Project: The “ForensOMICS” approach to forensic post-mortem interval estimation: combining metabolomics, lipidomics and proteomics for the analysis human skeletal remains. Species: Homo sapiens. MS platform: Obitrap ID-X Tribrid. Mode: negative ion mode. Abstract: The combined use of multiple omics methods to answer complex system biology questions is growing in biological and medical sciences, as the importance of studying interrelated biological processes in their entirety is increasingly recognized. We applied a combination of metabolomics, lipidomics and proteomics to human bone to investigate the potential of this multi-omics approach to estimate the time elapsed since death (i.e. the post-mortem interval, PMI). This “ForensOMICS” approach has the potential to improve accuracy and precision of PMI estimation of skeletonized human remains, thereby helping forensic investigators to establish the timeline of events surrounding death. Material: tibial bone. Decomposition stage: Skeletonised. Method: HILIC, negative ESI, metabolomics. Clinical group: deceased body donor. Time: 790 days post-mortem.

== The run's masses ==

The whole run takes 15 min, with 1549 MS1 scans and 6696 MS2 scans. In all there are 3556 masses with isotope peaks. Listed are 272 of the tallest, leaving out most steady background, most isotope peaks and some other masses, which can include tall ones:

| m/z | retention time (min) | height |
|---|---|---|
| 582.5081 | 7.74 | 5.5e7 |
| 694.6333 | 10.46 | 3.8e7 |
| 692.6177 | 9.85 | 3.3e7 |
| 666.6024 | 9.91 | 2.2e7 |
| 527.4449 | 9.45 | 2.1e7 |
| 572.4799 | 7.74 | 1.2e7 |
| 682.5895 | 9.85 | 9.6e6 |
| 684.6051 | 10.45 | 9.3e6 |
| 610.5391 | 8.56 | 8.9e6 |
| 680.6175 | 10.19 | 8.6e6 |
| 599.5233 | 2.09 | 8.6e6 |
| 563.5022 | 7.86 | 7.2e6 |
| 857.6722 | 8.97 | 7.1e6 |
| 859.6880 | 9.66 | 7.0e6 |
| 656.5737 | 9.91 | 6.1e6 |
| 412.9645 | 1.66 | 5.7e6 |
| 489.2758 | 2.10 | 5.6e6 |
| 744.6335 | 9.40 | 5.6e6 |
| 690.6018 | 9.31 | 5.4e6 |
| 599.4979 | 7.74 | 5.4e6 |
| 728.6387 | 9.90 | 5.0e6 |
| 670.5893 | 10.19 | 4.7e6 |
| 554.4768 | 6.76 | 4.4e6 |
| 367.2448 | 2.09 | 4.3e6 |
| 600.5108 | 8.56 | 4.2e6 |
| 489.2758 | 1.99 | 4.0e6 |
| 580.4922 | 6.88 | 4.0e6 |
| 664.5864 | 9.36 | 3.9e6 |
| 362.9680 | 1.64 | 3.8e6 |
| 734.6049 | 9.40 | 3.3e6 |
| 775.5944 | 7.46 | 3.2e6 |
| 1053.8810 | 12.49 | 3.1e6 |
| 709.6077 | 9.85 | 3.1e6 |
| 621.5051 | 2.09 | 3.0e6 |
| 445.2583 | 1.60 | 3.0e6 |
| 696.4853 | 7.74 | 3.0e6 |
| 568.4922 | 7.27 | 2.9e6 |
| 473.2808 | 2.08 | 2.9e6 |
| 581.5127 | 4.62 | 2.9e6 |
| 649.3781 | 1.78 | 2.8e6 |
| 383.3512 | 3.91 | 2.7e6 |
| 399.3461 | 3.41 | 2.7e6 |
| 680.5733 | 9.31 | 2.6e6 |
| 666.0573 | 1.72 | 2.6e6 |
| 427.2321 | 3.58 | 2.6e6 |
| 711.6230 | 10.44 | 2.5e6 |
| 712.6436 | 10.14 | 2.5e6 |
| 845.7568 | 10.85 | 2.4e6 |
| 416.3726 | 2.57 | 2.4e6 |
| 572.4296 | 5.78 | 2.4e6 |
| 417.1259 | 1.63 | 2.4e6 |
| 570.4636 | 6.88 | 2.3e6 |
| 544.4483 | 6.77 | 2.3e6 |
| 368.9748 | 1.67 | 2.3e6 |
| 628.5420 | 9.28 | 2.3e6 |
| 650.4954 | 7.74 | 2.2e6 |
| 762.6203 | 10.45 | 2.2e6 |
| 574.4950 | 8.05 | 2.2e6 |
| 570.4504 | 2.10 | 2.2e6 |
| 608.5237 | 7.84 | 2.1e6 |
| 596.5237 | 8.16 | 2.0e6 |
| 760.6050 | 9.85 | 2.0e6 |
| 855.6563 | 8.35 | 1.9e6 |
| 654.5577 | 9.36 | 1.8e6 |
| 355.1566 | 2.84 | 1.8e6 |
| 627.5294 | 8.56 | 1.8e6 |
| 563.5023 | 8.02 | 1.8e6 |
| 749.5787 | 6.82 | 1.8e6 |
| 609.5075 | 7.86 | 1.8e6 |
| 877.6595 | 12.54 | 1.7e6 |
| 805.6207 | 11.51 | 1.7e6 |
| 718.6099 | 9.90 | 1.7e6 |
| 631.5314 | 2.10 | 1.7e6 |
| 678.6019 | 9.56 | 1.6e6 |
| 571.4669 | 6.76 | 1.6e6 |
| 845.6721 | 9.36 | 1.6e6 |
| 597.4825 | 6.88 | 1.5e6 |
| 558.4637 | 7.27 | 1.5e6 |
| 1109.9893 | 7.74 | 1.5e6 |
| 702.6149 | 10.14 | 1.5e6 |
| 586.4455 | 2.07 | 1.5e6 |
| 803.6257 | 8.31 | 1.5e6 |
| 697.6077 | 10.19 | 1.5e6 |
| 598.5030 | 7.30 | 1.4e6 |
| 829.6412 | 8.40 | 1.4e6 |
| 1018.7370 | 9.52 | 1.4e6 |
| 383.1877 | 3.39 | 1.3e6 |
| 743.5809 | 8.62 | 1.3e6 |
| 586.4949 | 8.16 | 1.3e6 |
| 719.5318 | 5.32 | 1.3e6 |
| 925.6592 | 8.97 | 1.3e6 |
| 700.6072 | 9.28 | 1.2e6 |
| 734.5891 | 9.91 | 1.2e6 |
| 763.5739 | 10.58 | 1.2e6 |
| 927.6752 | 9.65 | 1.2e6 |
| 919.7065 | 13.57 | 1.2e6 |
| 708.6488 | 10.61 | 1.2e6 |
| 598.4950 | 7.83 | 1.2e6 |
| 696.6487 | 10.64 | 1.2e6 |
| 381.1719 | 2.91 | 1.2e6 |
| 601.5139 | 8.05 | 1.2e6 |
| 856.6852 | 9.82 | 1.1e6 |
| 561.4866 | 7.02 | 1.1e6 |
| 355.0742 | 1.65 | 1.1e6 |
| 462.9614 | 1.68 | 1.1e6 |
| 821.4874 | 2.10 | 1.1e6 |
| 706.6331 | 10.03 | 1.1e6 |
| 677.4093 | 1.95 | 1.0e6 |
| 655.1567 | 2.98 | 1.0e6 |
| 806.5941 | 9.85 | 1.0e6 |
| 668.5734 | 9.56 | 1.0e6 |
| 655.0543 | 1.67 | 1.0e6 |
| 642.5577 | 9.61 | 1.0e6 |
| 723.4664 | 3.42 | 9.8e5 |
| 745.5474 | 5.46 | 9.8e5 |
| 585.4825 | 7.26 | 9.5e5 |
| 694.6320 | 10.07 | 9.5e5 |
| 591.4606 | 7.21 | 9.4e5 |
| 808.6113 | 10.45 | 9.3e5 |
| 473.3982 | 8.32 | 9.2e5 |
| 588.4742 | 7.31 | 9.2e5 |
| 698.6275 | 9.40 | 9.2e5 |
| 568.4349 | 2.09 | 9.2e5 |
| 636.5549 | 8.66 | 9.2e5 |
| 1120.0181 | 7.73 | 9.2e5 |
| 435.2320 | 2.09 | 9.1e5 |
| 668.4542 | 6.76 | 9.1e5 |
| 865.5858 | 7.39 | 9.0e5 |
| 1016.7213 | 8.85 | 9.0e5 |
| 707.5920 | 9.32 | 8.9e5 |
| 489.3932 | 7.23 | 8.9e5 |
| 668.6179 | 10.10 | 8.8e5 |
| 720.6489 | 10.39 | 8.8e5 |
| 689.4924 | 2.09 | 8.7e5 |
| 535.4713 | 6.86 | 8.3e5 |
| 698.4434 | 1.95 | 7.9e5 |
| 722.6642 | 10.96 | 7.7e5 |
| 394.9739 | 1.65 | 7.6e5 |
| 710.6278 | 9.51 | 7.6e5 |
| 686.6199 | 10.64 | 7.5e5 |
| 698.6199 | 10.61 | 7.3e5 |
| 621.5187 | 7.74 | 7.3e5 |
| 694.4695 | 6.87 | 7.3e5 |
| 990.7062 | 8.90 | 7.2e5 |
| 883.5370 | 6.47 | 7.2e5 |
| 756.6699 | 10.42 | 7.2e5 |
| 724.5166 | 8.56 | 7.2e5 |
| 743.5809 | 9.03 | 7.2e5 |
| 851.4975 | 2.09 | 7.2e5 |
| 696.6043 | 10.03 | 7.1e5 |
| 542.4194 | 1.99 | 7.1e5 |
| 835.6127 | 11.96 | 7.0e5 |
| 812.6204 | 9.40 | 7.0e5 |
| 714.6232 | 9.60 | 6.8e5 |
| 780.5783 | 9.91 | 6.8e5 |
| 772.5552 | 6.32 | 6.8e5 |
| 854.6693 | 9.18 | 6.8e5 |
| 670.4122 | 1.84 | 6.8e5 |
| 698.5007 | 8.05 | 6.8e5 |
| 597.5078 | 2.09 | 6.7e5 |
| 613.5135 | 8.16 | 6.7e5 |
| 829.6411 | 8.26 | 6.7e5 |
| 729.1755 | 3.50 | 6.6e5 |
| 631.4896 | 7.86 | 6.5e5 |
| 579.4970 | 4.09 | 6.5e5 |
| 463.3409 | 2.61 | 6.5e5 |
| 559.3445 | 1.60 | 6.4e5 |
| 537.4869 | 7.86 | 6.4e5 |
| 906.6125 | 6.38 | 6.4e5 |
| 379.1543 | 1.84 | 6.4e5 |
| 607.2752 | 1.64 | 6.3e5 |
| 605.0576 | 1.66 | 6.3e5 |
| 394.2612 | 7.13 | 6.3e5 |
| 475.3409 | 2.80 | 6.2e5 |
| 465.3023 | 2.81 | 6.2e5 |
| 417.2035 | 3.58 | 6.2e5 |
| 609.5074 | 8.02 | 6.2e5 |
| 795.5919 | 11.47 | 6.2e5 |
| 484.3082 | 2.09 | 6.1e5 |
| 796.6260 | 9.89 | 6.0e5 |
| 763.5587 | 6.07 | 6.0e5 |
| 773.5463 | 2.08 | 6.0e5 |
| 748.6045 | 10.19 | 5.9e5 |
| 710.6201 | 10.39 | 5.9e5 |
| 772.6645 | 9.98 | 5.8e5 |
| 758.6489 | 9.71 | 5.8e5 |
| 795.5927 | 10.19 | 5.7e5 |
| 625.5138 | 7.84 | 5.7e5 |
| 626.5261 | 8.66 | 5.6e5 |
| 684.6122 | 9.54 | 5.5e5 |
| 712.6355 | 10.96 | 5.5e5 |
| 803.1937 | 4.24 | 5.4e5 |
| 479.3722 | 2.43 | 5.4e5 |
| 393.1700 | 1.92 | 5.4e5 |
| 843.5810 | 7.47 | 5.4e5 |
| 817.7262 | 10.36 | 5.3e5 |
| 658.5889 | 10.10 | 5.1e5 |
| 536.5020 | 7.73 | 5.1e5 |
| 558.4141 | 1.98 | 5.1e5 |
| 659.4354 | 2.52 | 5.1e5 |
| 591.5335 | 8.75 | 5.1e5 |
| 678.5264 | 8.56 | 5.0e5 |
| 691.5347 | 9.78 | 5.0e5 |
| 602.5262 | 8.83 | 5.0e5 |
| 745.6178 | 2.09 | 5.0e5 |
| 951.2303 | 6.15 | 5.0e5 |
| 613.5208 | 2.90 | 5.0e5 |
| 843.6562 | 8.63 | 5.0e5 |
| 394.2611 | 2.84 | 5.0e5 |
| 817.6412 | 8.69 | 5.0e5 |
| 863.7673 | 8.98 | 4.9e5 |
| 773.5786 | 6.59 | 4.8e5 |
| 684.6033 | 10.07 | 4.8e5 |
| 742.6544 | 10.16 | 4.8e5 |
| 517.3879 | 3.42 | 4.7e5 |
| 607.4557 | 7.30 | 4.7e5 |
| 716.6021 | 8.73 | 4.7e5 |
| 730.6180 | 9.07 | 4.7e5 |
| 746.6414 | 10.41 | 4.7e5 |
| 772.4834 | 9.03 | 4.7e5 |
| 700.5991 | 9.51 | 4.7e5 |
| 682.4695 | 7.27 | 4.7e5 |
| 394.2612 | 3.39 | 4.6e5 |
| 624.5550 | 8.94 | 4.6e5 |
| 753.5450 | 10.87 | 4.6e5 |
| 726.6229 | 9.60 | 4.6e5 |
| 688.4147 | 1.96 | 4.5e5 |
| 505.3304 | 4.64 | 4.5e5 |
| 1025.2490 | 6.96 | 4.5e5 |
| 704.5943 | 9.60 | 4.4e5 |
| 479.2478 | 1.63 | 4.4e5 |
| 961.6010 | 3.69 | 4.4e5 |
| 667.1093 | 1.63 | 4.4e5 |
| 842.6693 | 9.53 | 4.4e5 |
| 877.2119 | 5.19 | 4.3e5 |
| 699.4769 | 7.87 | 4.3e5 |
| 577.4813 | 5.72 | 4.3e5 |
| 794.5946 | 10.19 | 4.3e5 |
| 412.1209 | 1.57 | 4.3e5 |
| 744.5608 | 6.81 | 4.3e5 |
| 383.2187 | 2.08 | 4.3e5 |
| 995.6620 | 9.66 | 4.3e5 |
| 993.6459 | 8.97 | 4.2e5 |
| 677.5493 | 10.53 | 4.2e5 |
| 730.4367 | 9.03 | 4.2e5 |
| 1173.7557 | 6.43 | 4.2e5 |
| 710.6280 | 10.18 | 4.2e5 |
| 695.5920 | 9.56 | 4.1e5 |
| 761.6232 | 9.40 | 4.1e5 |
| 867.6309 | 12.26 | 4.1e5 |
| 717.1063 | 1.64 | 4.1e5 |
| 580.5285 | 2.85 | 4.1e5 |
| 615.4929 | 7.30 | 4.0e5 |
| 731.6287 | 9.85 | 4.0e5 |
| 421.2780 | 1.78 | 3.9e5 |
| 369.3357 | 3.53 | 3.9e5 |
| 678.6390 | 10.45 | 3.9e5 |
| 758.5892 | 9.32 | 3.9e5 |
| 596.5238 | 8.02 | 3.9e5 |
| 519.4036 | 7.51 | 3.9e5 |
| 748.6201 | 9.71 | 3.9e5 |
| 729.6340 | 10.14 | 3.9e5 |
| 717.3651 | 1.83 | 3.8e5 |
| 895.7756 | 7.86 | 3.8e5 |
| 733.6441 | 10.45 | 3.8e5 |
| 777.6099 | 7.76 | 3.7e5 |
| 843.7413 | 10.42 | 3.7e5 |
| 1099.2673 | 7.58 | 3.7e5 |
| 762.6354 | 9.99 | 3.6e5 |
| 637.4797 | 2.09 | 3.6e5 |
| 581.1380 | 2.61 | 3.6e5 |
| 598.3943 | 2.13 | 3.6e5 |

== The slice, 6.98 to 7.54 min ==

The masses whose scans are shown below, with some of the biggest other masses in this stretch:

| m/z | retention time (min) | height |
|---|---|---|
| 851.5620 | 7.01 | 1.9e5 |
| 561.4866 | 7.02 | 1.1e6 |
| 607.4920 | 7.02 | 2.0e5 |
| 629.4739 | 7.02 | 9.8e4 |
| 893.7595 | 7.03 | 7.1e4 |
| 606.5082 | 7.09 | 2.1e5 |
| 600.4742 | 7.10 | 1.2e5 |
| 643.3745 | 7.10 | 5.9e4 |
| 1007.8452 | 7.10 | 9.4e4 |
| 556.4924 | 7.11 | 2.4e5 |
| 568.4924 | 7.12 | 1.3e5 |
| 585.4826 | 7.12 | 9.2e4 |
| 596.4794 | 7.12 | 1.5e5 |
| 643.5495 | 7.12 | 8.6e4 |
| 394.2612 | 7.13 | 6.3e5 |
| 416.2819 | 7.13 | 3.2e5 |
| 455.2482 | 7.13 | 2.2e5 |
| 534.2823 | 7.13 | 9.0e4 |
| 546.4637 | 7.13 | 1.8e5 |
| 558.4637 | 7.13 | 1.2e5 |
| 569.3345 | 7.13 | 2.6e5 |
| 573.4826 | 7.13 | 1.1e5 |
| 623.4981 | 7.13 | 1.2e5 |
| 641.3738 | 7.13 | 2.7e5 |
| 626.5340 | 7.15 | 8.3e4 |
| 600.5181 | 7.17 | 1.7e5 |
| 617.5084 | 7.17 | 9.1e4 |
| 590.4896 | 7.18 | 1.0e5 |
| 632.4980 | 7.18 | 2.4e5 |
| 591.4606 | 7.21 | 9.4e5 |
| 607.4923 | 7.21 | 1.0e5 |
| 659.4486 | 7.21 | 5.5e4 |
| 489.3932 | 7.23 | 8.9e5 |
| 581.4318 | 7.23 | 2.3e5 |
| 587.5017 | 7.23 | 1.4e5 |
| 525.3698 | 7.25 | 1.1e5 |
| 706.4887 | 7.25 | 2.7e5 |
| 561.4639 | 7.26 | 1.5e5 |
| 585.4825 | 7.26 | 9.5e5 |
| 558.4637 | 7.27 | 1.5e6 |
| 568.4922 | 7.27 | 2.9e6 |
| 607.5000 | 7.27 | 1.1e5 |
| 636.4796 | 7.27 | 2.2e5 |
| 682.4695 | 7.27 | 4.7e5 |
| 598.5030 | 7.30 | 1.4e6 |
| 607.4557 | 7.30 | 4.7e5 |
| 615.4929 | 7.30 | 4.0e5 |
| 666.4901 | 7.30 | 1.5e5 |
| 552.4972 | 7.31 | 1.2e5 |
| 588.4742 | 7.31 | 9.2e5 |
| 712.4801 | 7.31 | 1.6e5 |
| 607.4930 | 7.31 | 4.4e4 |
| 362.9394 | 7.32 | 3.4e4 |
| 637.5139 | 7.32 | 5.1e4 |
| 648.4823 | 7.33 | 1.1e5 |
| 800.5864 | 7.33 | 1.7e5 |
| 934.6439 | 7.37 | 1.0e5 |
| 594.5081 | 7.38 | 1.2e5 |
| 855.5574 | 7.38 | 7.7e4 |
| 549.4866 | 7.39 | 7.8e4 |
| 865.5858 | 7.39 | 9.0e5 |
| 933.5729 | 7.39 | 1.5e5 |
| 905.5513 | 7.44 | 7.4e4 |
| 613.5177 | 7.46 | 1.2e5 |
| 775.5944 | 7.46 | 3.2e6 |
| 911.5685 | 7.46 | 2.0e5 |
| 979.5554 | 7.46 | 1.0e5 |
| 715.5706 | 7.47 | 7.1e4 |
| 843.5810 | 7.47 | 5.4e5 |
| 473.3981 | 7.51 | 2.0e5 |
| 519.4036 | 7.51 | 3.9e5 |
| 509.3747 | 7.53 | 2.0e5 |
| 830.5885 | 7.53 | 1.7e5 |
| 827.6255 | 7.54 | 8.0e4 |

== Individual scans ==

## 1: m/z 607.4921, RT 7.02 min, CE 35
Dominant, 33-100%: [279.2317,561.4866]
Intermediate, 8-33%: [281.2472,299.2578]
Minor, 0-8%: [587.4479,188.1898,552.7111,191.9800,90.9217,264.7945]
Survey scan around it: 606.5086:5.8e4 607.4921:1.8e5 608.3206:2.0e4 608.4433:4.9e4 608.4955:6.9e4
Ion formula C37H67O6-; adduct and structure open. Class: Fatty Acyls.
Assigned peaks:
- 561.4866 C36H65O4- (CH2O2 lost)
- 299.2578 C18H35O3-
- 281.2472 C18H33O2-
- 279.2317 C18H31O2-

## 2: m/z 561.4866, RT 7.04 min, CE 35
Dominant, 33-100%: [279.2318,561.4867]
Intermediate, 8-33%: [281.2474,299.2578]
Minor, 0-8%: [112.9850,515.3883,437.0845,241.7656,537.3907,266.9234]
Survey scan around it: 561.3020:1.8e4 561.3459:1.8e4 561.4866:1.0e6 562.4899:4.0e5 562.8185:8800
Appears at about the same time as scan 1, and the two masses fit one molecule, C36H66O4, as [M+HCOO]- there and [M-H]- here. That would make the ion C36H65O4-.
Assigned peaks:
- 561.4867 precursor
- 299.2578 C18H35O3-
- 281.2474 C18H33O2-
- 279.2318 C18H31O2-

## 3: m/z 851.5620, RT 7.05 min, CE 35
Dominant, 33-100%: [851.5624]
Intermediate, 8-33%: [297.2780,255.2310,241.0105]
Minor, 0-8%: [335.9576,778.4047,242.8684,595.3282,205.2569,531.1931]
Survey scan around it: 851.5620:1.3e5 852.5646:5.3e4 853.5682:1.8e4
Fragments are those of a phosphatidylinositol. Mass fits PI 16:0_19:0, C44H85O13P, as [M-H]-.
Assigned peaks:
- 851.5624 precursor
- 297.2780 C19H37O2-
- 255.2310 C16H31O2-
- 241.0105 C6H10O8P-

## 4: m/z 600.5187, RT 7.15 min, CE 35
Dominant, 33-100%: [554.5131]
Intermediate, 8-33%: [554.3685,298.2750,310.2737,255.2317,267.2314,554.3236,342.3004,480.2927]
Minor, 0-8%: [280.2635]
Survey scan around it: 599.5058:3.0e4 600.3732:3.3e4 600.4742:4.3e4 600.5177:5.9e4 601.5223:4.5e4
Ion formula C35H70NO6-; adduct and structure open. Class: Sphingolipids.
Assigned peaks:
- 554.5131 C34H68NO4- (CH2O2 lost)
- 342.3004 C20H40NO3-
- 310.2737 C19H36NO2-
- 298.2750 C18H36NO2-
- 280.2635 C18H34NO-
- 267.2314 C17H31O2-
- 255.2317 C16H31O2-

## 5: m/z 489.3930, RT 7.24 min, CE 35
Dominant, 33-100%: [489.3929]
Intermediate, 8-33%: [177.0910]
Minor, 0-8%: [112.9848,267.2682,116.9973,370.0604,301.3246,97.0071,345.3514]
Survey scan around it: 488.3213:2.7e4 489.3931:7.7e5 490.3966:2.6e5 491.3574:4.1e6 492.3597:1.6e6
Ion formula C31H53O4-; adduct and structure open.
Assigned peaks:
- 489.3929 precursor
- 345.3514 C25H45-
- 267.2682 C18H35O-
- 177.0910 C11H13O2-

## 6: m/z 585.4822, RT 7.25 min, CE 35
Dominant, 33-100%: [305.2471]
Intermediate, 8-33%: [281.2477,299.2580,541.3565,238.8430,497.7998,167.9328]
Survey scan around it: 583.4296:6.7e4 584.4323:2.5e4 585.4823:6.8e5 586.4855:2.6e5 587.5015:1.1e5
Ranked ion formulas (unconfirmed): C38H65O4- 0.19.

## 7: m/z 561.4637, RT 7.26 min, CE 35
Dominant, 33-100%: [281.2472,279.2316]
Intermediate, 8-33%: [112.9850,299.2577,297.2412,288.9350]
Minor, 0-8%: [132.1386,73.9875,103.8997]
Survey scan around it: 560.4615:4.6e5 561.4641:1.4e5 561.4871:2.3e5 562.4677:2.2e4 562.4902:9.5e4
Ranked ion formulas (unconfirmed): C34H61N2O4- 0.83. If right, neutral C34H62N2O4, [M-H]-. Assuming C34H61N2O4-: assigned product ions: 299.2577 C18H35O3-, 297.2412 C18H33O3-, 281.2472 C18H33O2-, 279.2316 C18H31O2-, 132.1386 C7H18NO-, 73.9875 CNO3-. The spectrum may be mixed.

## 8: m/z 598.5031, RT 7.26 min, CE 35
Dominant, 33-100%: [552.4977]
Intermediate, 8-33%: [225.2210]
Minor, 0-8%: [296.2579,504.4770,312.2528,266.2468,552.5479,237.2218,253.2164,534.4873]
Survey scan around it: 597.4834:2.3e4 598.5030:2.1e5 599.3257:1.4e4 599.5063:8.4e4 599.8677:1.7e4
Ion formula C35H68NO6-; adduct and structure open. Class: Sphingolipids.
Assigned peaks:
- 552.4977 C34H66NO4- (CH2O2 lost)
- 504.4770 C33H62NO2- (C2H6O4 lost)
- 296.2579 C18H34NO2-
- 225.2210 C15H29O-

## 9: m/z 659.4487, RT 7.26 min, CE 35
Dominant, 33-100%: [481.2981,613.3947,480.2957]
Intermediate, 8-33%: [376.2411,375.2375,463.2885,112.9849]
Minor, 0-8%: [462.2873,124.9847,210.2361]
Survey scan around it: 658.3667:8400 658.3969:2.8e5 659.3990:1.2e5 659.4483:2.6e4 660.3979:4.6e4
Ion formula probably C37H64NaO8-. Another ion of the same compound would help confirm this. Much of the strong signal is not assigned to this ion. The spectrum may be mixed.

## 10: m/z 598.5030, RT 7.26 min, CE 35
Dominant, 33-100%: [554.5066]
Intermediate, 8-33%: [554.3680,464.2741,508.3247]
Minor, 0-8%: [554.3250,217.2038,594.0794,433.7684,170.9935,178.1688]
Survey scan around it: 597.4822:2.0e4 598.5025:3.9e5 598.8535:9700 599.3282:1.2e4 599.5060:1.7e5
Ion formula C35H68NO6-; adduct and structure open. A better scan would help confirm this.

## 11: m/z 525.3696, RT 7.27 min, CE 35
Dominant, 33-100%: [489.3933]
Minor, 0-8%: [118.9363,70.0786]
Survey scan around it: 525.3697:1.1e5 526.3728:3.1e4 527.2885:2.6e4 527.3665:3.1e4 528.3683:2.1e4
Ion formula C31H54ClO4-; adduct and structure open. Another ion of the same compound would help confirm this.
Assigned peaks:
- 489.3933 C31H53O4- (HCl lost)

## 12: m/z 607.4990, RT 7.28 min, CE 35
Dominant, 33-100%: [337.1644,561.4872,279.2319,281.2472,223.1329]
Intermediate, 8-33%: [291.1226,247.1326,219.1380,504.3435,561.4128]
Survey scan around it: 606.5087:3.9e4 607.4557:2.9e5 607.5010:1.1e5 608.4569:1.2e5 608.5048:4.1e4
Ion formula C37H67O6-; adduct and structure open. Class: Fatty Acyls. A better scan would help confirm this. The spectrum may be mixed.
Assigned peaks:
- 561.4872 C36H65O4- (CH2O2 lost)
- 281.2472 C18H33O2-
- 279.2319 C18H31O2-
- 247.1326 C15H19O3-
- 223.1329 C13H19O3-
- 219.1380 C14H19O2-

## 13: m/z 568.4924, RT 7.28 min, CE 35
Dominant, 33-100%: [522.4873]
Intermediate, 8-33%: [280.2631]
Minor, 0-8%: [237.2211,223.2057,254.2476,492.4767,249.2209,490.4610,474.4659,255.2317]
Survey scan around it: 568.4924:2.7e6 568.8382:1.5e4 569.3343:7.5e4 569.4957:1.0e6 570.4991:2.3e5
Ion formula C34H66NO5-; adduct and structure open. Class: Sphingolipids.
Assigned peaks:
- 522.4873 C33H64NO3- (CH2O2 lost)
- 492.4767 C32H62NO2- (C2H4O3 lost)
- 280.2631 C18H34NO-
- 254.2476 C16H32NO-
- 237.2211 C16H29O-
- 223.2057 C15H27O-

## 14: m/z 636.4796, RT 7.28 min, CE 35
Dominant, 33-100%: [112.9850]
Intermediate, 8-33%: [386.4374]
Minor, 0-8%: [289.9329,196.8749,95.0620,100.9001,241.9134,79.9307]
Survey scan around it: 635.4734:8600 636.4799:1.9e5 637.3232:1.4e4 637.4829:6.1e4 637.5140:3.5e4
Elutes with scan 13, and together they fit one molecule, C33H65NO3, as [M+HCOO]- there and [M+HCOO+HCOONa]- here. That would make the ion C35H67NNaO7-.
Assigned peaks:
- 112.9850 C2H2NaO4-

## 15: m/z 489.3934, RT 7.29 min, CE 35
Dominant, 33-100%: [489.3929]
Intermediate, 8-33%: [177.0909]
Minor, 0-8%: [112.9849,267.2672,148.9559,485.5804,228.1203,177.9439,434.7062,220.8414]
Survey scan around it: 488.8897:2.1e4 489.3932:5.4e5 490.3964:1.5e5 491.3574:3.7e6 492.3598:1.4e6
Ion formula probably C31H53O4-. A better scan would help confirm this.

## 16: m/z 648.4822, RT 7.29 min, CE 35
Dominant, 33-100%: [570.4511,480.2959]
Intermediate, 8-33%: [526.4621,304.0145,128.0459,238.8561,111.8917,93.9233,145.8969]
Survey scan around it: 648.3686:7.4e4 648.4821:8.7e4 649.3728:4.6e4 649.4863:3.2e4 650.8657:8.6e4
Ranked ion formulas (unconfirmed): C38H66NO7- 0.45.

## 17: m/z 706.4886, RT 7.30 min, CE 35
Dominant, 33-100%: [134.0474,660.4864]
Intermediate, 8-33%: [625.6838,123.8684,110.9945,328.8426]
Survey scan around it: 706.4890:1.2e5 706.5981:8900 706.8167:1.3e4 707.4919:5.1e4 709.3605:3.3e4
Ion formula probably C41H64N5O5-.
Assigned peaks:
- 660.4864 C40H62N5O3- (CH2O2 lost)
- 134.0474 C5H4N5-
Structure candidates for C40H63N5O3 [M+HCOO]-, most likely first:
- adenosylhopane, CC(CCC1OC(n2cnc3c(N)ncnc32)C(O)C1O)C1CCC2(C)C1CCC1(C)C2CCC2C3(C)CCCC(C)(C)C3CCC21C: 0.43
- something else: 0.57

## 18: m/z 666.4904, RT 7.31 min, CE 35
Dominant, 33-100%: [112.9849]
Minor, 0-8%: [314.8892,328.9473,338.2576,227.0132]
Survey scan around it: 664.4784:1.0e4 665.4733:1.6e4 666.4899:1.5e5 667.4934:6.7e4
Comes out with scan 8, and the two masses fit one molecule, C34H67NO4, as [M+HCOO]- there and [M+HCOO+HCOONa]- here. So this ion is probably C36H69NNaO8-.
Assigned peaks:
- 112.9849 C2H2NaO4-

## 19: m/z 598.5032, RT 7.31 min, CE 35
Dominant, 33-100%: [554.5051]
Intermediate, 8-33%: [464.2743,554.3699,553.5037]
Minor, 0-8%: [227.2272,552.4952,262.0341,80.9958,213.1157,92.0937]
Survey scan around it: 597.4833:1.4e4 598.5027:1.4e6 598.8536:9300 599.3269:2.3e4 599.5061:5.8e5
Ion formula C35H68NO6-; adduct and structure open. A better scan would help confirm this.

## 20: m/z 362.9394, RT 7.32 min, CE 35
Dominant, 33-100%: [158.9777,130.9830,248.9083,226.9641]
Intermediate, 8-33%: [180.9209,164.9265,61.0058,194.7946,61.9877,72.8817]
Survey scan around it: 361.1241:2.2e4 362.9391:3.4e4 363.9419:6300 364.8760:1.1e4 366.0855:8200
Likely inorganic or metal-containing ion.

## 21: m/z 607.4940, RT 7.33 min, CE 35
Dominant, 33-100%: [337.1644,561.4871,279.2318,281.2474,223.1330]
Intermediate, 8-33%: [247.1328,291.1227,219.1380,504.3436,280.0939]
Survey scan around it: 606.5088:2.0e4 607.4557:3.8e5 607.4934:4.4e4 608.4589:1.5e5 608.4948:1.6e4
Ion formula C37H67O6-; adduct and structure open. Class: Fatty Acyls. The spectrum may be mixed.
Assigned peaks:
- 561.4871 C36H65O4- (CH2O2 lost)
- 281.2474 C18H33O2-
- 279.2318 C18H31O2-
- 247.1328 C15H19O3-
- 223.1330 C13H19O3-
- 219.1380 C14H19O2-

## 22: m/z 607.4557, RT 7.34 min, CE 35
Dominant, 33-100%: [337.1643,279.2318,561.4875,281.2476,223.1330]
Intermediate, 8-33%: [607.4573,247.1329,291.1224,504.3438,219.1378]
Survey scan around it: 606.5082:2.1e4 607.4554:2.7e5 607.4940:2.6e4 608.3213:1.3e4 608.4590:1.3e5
Ion C36H63O7-, likely [M-H]- of C36H64O7; structure open.
Assigned peaks:
- 607.4573 precursor
- 337.1643 C18H25O6-
- 291.1224 C16H19O5-
- 281.2476 C18H33O2-
- 279.2318 C18H31O2-
- 247.1329 C15H19O3-
- 223.1330 C13H19O3-
- 219.1378 C14H19O2-

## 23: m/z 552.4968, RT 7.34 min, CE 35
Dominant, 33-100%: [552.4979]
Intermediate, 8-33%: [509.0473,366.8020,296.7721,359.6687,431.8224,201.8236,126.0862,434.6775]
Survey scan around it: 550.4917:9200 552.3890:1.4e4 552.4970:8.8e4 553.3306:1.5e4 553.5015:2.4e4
Elutes with scan 8, and the two masses fit one molecule, C34H67NO4, as [M+HCOO]- there and [M-H]- here. So this ion is probably C34H66NO4-.

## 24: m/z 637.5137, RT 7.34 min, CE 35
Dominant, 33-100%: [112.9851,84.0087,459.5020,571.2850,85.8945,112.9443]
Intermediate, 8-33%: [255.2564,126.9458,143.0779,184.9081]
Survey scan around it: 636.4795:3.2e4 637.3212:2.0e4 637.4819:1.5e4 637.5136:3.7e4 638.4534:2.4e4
Likely inorganic or metal-containing ion.

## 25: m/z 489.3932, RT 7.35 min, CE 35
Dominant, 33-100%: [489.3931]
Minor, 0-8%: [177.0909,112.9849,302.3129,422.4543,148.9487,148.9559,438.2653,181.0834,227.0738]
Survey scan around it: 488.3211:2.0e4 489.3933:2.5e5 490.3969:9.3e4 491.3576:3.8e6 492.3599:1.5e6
Ion formula C31H53O4-; adduct and structure open. A better scan would help confirm this.

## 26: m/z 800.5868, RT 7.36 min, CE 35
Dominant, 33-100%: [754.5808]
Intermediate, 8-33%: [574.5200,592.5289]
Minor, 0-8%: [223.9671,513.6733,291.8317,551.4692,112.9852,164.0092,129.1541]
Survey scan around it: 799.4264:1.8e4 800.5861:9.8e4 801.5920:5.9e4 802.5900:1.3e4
Ion formula C44H82NO11-; adduct and structure open. Class: Sphingolipids. A better scan would help confirm this.
Assigned peaks:
- 754.5808 C43H80NO9- (CH2O2 lost)
- 592.5289 C37H70NO4-
- 574.5200 C37H68NO3-
- 551.4692 C34H63O5-
- 223.9671 C4H2NO10-

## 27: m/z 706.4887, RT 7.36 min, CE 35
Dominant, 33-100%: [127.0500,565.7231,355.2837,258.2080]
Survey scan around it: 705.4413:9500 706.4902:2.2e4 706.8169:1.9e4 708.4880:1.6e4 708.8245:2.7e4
Ion formula probably C41H64N5O5-. A better scan would help confirm this.
Assigned peaks:
- 258.2080 C14H28NO3-
- 127.0500 C5H7N2O2-
Structure candidates for C40H63N5O3 [M+HCOO]-, most likely first:
- adenosylhopane, CC(CCC1OC(n2cnc3c(N)ncnc32)C(O)C1O)C1CCC2(C)C1CCC1(C)C2CCC2C3(C)CCCC(C)(C)C3CCC21C: 0.27
- CC(CCC1OC(n2cnc3c(N)ncnc32)C(O)C1O)C1CC2CCC3(C)C(CCC4C5(C)CCCC(C)(C)C5CCC43C)C2(C)C1: 0.06
- something else: 0.67

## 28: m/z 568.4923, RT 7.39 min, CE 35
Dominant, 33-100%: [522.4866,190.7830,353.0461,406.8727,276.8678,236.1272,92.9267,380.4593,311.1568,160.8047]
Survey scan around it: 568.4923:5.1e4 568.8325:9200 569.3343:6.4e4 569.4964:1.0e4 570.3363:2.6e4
Ion formula probably C34H66NO5-. A better scan would help confirm this. Much of the strong signal is not assigned to this ion.

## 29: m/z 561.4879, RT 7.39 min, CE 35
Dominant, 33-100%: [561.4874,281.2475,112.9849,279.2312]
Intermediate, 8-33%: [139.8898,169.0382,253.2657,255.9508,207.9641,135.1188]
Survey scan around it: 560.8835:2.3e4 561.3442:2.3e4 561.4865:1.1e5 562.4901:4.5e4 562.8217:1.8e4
This mass peaks at the same time as that of scan 1, and together they fit one molecule, C36H66O4, as [M+HCOO]- there and [M-H]- here. That would make the ion C36H65O4-.
Assigned peaks:
- 561.4874 precursor
- 281.2475 C18H33O2-
- 279.2312 C18H31O2-
- 135.1188 C10H15-

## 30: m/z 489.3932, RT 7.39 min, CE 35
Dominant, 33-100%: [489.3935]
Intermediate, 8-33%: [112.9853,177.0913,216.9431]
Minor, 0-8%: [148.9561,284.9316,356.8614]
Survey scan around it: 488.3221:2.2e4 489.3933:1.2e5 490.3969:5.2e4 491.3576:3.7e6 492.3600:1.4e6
Ion formula C31H53O4-; adduct and structure open. A better scan would help confirm this.

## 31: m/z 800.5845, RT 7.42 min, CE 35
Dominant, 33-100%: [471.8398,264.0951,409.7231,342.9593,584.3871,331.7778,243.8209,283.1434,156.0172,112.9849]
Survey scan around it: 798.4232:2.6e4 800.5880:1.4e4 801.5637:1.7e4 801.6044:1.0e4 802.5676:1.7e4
Ion formula probably C44H82NO11-. A better scan would help confirm this. Much of the strong signal is not assigned to this ion.

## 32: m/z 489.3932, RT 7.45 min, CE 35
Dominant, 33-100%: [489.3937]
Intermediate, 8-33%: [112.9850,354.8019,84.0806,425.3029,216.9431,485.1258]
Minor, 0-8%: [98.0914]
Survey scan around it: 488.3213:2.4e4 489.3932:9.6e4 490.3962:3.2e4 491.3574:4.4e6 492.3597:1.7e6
Ion formula probably C31H53O4-. A better scan would help confirm this.

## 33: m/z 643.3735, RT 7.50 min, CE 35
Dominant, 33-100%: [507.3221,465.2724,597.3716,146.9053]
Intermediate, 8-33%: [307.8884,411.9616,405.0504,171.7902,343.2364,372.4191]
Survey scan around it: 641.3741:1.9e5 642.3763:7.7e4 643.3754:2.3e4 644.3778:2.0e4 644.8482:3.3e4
Ranked ion formulas (unconfirmed): C39H51N2O6- 0.24.

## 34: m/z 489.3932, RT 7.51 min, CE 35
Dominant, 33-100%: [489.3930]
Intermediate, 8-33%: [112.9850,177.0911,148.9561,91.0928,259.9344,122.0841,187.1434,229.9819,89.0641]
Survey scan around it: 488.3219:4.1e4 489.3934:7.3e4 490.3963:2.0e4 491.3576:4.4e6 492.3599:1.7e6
Ion formula probably C31H53O4-. A better scan would help confirm this.

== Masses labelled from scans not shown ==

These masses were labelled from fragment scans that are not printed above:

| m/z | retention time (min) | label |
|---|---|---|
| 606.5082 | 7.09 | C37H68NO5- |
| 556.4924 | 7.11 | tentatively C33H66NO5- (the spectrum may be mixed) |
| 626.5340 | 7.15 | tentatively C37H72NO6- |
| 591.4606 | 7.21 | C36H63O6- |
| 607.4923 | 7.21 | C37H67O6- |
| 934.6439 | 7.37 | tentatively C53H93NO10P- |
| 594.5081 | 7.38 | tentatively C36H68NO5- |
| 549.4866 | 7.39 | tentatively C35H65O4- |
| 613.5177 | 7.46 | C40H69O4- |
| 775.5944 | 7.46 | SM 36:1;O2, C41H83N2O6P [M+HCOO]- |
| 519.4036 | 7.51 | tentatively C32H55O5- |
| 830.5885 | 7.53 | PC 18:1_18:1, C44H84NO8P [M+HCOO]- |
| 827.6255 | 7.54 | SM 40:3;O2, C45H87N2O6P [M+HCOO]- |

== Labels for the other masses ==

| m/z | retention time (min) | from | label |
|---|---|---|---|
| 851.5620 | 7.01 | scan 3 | PI 16:0_19:0, C44H85O13P [M-H]- |
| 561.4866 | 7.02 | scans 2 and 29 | C36H65O4-, which with 607.4920 and 629.4739 fits [M-H]- of C36H66O4 |
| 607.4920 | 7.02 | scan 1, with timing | probably [M+HCOO]- of the molecule that gives 561.4866 (C36H66O4) |
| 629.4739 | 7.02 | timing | probably [M-H+HCOONa]- of the molecule that gives 561.4866 (C36H66O4) |
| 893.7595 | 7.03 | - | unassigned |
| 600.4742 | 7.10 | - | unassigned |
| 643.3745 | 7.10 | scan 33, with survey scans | probably an isotope peak of 641.3738 |
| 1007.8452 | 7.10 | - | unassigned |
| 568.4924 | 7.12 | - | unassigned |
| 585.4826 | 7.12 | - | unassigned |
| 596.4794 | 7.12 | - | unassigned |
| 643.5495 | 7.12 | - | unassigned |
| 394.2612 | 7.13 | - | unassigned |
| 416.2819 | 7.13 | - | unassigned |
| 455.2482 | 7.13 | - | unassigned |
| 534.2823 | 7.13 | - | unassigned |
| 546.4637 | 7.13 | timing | probably [M+Cl]- of the molecule that gives 556.4924 (tentatively C32H65NO3) |
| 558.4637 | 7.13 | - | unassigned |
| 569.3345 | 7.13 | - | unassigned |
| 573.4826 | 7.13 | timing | probably [M+NO3]- of the molecule that gives 556.4924 (tentatively C32H65NO3) |
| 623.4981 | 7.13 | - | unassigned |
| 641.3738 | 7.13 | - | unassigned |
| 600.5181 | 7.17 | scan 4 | C35H70NO6-, which with 590.4896 and 617.5084 fits [M+HCOO]- of C34H69NO4 |
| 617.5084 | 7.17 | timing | probably [M+NO3]- of the molecule that gives 600.5181 (C34H69NO4) |
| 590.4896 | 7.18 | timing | probably [M+Cl]- of the molecule that gives 600.5181 (C34H69NO4) |
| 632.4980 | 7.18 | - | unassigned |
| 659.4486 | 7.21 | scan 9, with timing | probably [M+HCOO+HCOONa]- of the molecule that gives 591.4606 (C35H62O4) |
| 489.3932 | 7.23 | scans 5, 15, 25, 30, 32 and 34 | C31H53O4- |
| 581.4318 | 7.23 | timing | probably [M+Cl]- of the molecule that gives 591.4606 (C35H62O4) |
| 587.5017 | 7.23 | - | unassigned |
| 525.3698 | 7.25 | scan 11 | probably C31H54ClO4- |
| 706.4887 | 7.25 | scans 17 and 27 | tentatively C41H64N5O5- |
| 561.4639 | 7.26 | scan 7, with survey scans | probably an isotope peak of 558.4637 |
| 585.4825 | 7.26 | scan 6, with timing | probably [M+NO3]- of the molecule that gives 568.4922 (C33H65NO3) |
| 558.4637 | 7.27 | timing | probably [M+Cl]- of the molecule that gives 568.4922 (C33H65NO3) |
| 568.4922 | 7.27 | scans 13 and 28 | C34H66NO5-, which with 558.4637, 585.4825 and 636.4796 fits [M+HCOO]- of C33H65NO3 |
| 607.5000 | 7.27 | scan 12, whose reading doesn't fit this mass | unassigned |
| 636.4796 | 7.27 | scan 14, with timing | probably [M+HCOO+HCOONa]- of the molecule that gives 568.4922 (C33H65NO3) |
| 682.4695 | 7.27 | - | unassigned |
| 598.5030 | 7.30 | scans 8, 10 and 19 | C35H68NO6-, which with 552.4972, 588.4742, 615.4929 and 666.4901 fits [M+HCOO]- of C34H67NO4 |
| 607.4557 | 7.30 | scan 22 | probably C36H64O7 [M-H]- |
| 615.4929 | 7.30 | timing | probably [M+NO3]- of the molecule that gives 598.5030 (C34H67NO4) |
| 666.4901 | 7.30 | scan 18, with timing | probably [M+HCOO+HCOONa]- of the molecule that gives 598.5030 (C34H67NO4) |
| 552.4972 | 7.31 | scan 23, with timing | probably [M-H]- of the molecule that gives 598.5030 (C34H67NO4) |
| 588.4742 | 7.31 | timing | probably [M+Cl]- of the molecule that gives 598.5030 (C34H67NO4) |
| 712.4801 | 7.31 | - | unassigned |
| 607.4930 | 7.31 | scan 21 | C37H67O6- (the spectrum may be mixed) |
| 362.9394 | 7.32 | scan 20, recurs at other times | probably an inorganic or metal-containing ion (perhaps background, or a peak's tail) |
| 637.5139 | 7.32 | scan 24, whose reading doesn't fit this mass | unassigned |
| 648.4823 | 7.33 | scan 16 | unassigned |
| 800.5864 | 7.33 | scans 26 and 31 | probably C44H82NO11- |
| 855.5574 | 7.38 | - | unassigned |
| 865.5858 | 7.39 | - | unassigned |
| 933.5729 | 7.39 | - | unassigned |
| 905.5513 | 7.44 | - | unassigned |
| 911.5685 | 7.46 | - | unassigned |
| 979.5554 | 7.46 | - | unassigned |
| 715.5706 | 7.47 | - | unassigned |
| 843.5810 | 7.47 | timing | probably [M+HCOO+HCOONa]- of the molecule that gives 775.5944 (SM 36:1;O2) |
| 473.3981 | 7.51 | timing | probably [M-H]- of the molecule that gives 519.4036 (tentatively C31H54O3) |
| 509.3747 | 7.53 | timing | probably [M+Cl]- of the molecule that gives 519.4036 (tentatively C31H54O3) |

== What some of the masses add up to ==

- At 7.02 min, 3 masses probably come from one molecule, C36H66O4: 561.4866 [M-H]-, 607.4920 [M+HCOO]- and 629.4739 [M-H+HCOONa]-.
- At 7.11 min, 3 masses probably come from one molecule, C32H65NO3: 556.4924 [M+HCOO]-, 546.4637 [M+Cl]- and 573.4826 [M+NO3]-.
- At 7.17 min, 3 masses probably come from one molecule, C34H69NO4: 600.5181 [M+HCOO]-, 590.4896 [M+Cl]- and 617.5084 [M+NO3]-.
- At 7.21 min, 3 masses probably come from one molecule, C35H62O4: 591.4606 [M+HCOO]-, 581.4318 [M+Cl]- and 659.4486 [M+HCOO+HCOONa]-.
- At 7.27 min, 4 masses probably come from one molecule, C33H65NO3: 568.4922 [M+HCOO]-, 558.4637 [M+Cl]-, 585.4825 [M+NO3]- and 636.4796 [M+HCOO+HCOONa]-.
- At 7.30 min, 5 masses probably come from one molecule, C34H67NO4: 598.5030 [M+HCOO]-, 552.4972 [M-H]-, 588.4742 [M+Cl]-, 615.4929 [M+NO3]- and 666.4901 [M+HCOO+HCOONa]-.
- At 7.46 min, 2 masses probably come from one molecule, SM 36:1;O2 (C41H83N2O6P): 775.5944 [M+HCOO]- and 843.5810 [M+HCOO+HCOONa]-.
- At 7.51 min, 3 masses probably come from one molecule, C31H54O3: 519.4036 [M+HCOO]-, 473.3981 [M-H]- and 509.3747 [M+Cl]-.